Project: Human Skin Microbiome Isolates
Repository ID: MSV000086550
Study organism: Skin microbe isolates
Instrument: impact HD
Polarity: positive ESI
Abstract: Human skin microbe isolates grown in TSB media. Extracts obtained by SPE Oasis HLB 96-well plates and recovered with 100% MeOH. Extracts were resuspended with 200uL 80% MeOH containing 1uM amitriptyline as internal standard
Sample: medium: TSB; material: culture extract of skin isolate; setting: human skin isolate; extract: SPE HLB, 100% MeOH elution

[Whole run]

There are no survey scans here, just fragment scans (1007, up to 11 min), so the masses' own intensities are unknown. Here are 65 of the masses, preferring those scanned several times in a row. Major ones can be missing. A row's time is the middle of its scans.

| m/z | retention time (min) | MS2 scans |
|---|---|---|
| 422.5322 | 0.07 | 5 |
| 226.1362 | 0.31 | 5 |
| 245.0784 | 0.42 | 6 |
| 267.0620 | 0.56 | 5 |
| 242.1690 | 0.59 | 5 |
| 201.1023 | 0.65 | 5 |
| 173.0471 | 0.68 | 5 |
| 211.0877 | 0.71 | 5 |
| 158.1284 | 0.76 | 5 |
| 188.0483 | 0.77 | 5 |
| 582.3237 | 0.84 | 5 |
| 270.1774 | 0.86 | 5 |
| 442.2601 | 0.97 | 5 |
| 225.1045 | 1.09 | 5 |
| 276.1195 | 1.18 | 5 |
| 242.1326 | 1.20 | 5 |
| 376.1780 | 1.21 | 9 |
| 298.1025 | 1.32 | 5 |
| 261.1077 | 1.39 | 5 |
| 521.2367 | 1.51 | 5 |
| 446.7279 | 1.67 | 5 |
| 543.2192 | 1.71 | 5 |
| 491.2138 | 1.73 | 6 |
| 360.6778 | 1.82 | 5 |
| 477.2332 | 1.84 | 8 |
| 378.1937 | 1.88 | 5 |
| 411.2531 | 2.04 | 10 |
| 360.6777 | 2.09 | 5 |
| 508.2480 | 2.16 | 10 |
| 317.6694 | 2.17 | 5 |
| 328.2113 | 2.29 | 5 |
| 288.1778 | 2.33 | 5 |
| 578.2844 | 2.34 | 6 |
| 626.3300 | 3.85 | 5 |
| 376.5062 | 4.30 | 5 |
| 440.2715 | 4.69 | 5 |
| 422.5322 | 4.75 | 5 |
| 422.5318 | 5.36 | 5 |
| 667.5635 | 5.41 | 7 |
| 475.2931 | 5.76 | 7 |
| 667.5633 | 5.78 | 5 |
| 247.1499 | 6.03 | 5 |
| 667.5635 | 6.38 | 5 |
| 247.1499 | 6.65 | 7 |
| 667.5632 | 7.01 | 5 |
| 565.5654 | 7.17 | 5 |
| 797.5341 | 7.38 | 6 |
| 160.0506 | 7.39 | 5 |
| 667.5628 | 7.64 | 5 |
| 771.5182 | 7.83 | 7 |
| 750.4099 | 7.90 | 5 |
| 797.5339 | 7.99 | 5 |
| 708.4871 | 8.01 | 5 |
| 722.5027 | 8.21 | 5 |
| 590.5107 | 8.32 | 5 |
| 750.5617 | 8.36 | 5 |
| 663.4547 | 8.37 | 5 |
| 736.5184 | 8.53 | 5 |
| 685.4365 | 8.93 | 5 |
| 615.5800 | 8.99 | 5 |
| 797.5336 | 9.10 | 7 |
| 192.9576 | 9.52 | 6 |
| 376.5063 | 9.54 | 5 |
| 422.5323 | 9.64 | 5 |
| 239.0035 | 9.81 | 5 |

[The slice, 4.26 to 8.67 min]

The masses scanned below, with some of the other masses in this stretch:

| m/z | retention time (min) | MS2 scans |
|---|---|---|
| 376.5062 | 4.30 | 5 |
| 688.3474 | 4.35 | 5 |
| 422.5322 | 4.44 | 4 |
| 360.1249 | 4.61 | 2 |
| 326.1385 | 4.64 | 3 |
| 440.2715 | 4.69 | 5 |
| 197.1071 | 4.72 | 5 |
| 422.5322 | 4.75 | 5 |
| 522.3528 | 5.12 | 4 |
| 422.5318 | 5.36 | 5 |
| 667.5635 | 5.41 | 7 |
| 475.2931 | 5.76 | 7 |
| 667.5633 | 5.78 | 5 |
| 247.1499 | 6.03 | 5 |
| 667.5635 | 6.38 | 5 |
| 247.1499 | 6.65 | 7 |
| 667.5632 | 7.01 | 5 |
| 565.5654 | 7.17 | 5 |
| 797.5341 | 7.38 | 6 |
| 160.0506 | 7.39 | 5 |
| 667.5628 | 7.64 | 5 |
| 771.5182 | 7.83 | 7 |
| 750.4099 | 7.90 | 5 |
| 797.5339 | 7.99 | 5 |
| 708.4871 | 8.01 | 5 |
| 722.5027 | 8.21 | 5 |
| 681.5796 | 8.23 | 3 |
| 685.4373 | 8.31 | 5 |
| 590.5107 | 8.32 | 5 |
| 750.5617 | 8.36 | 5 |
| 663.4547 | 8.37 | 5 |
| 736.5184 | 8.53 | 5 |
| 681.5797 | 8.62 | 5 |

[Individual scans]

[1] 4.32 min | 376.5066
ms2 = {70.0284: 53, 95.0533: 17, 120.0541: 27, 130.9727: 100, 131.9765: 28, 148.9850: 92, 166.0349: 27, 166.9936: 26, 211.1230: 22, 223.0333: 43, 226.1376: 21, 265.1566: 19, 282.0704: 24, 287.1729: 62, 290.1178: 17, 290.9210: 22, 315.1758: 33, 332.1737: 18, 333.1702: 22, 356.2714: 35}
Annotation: Reads as inorganic or metal-containing ion. This scan alone may not settle the call.

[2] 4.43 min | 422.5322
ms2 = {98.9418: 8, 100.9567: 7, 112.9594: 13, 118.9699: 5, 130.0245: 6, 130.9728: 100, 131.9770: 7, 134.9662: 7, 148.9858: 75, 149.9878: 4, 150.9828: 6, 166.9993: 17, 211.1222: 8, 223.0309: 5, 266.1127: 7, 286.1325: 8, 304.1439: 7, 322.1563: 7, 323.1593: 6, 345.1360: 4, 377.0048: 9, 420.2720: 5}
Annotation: Reads as inorganic or metal-containing ion.

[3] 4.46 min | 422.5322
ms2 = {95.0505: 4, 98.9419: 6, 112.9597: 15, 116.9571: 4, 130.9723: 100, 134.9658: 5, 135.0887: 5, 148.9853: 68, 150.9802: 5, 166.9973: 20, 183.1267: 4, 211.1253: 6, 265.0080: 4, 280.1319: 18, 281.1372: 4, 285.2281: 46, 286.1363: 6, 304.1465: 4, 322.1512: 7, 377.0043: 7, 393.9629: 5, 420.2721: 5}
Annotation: Reads as inorganic or metal-containing ion. This scan alone may not settle the call.

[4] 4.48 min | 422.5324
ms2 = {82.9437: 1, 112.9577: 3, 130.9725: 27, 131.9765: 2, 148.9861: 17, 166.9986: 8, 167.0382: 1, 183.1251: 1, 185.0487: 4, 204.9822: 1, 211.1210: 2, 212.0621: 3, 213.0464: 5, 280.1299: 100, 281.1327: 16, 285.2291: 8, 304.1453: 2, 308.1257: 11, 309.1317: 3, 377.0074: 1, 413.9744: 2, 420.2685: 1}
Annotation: Reads as inorganic or metal-containing ion. This scan alone may not settle the call.

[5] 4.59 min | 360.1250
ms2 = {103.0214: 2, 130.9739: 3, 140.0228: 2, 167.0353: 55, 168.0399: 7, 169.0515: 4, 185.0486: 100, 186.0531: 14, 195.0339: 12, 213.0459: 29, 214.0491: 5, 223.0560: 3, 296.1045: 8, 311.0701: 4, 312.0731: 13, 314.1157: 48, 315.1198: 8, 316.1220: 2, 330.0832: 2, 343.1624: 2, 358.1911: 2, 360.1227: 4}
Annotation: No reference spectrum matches. Formula: undetermined.

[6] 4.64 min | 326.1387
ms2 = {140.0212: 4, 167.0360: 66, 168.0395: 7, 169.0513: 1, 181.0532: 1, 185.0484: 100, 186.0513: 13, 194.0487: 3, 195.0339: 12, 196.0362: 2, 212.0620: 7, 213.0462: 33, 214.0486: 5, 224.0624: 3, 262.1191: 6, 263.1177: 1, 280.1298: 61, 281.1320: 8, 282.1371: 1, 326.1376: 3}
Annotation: C19H20NO4+; most likely C19H19NO4 as [M+H]+. No structure assigned.

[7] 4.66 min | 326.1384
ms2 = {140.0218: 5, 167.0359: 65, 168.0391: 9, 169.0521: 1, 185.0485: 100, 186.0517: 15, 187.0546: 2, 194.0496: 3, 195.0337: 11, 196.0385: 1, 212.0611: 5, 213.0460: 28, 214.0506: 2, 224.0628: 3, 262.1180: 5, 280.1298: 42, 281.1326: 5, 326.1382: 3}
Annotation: C19H20NO4+; most likely C19H19NO4 as [M+H]+. No structure assigned.

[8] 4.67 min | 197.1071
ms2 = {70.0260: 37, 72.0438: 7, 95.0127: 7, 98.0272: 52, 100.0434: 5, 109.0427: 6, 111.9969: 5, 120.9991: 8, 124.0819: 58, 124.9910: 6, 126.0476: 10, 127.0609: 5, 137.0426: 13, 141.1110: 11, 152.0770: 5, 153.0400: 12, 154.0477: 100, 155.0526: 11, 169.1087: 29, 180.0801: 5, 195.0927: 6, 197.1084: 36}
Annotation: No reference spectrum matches. Formula: undetermined.

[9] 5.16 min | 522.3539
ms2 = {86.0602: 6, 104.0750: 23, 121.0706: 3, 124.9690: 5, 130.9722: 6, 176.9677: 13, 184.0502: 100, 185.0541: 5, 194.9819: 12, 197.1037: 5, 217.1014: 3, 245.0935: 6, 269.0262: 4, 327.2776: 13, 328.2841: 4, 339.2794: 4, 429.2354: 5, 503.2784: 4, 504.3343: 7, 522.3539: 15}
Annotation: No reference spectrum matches. Formula candidates: C24H54NNaO7P+ 0.14. Fragments with one fitting formula: 86.0602 C4H8NO+.

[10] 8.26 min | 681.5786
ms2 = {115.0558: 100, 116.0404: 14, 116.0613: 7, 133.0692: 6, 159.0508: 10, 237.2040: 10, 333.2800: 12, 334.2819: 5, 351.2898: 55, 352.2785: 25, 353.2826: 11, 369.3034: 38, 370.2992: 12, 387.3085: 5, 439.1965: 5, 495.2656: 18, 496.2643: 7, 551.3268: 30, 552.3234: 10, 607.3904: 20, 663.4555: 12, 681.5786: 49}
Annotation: Best ion formula, uncertain: C40H77N2O6+. This spectrum alone may not be enough to confirm it. Much of the strong signal is not assigned to this ion.

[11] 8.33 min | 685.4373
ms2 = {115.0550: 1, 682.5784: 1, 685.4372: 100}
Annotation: [M+Na]+ of C42H63O4P; a weak lead is Tris(2,4-di-tert-butylphenyl)phosphate, CC(C)(C)c1ccc(OP(=O)(Oc2ccc(C(C)(C)C)cc2C(C)(C)C)Oc2ccc(C(C)(C)C)cc2C(C)(C)C)c(C(C)(C)C)c1 or something close to it. Likely class: Organic phosphoric acids and derivatives. Another ion of the same compound would help confirm this.
Assigned peaks: 685.4372 C42H63NaO4P+ (precursor); 115.0550 C9H7+

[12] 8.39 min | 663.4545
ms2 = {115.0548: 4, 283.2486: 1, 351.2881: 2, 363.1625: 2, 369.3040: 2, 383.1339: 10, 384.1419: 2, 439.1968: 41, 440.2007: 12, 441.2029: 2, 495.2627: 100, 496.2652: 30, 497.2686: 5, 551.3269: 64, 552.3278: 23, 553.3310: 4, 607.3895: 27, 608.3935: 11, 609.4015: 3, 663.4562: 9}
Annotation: Comes out with scan 11, and the two masses fit one molecule, C42H63O4P, as [M+Na]+ there and [M+H]+ here. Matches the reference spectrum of Tris(2,4-di-tert-butylphenyl)phosphate. Formula C42H63O4P, ion [M+H]+, structure CC(C)(C)c1ccc(OP(=O)(Oc2ccc(C(C)(C)C)cc2C(C)(C)C)Oc2ccc(C(C)(C)C)cc2C(C)(C)C)c(C(C)(C)C)c1. A positional isomer or stereoisomer could give the same spectrum. (Organic acids and derivatives > Organic phosphoric acids and derivatives).
Assigned peaks: 663.4562 C42H64O4P+ (precursor); 607.3895 C38H56O4P+ (loss of C4H8); 551.3269 C34H48O4P+

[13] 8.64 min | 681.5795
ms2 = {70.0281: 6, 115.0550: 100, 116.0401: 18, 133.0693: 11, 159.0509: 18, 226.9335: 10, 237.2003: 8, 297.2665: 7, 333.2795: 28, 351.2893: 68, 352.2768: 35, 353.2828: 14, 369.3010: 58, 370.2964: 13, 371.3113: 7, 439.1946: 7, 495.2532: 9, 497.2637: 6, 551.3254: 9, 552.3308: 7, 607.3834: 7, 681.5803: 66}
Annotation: Best ion formula, uncertain: C40H77N2O6+. This spectrum alone may not be enough to confirm it.
Assigned peaks: 681.5803 C40H77N2O6+ (precursor); 370.2964 C21H40NO4+; 369.3010 C22H41O4+; 352.2768 C25H36O+•; 351.2893 C22H39O3+; 333.2795 C22H37O2+; 115.0550 C9H7+; 70.0281 C3H4NO+

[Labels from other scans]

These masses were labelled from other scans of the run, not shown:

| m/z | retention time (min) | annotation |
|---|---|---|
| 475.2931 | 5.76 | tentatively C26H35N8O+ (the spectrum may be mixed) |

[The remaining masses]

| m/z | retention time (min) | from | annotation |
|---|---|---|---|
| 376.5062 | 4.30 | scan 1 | probably an inorganic or metal-containing ion |
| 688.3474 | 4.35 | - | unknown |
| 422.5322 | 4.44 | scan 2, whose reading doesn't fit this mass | unknown |
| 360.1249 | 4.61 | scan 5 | unknown |
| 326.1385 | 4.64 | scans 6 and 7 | probably C19H19NO4 [M+H]+ |
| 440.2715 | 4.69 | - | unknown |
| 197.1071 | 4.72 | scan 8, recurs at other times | unknown (perhaps background, or a peak's tail) |
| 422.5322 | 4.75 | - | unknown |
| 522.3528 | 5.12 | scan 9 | unknown |
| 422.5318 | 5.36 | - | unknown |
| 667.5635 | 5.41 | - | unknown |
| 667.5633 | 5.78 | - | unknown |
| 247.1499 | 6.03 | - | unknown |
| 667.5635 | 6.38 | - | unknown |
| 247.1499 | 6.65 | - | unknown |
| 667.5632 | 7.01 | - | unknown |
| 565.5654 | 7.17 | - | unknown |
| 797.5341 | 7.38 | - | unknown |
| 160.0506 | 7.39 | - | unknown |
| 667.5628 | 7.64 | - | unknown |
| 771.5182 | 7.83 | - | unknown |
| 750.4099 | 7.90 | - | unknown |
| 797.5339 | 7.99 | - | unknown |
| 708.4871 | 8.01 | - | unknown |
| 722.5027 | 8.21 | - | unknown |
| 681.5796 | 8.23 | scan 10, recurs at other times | tentatively C40H77N2O6+ (the spectrum may be mixed) (perhaps background, or a peak's tail) |
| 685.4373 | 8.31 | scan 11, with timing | probably [M+Na]+ of the molecule that gives 663.4547 (putatively Tris(2,4-di-tert-butylphenyl)phosphate), usually a lab contaminant |
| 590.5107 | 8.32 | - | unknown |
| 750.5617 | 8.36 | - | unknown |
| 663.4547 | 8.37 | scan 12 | putatively Tris(2,4-di-tert-butylphenyl)phosphate, C42H63O4P [M+H]+, usually a lab contaminant |
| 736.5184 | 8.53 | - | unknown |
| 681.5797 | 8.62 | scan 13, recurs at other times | tentatively C40H77N2O6+ (perhaps background, or a peak's tail) |

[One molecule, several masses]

- At 8.37 min, 2 masses probably come from one molecule, putatively Tris(2,4-di-tert-butylphenyl)phosphate (C42H63O4P), usually a lab contaminant: 663.4547 [M+H]+ and 685.4373 [M+Na]+.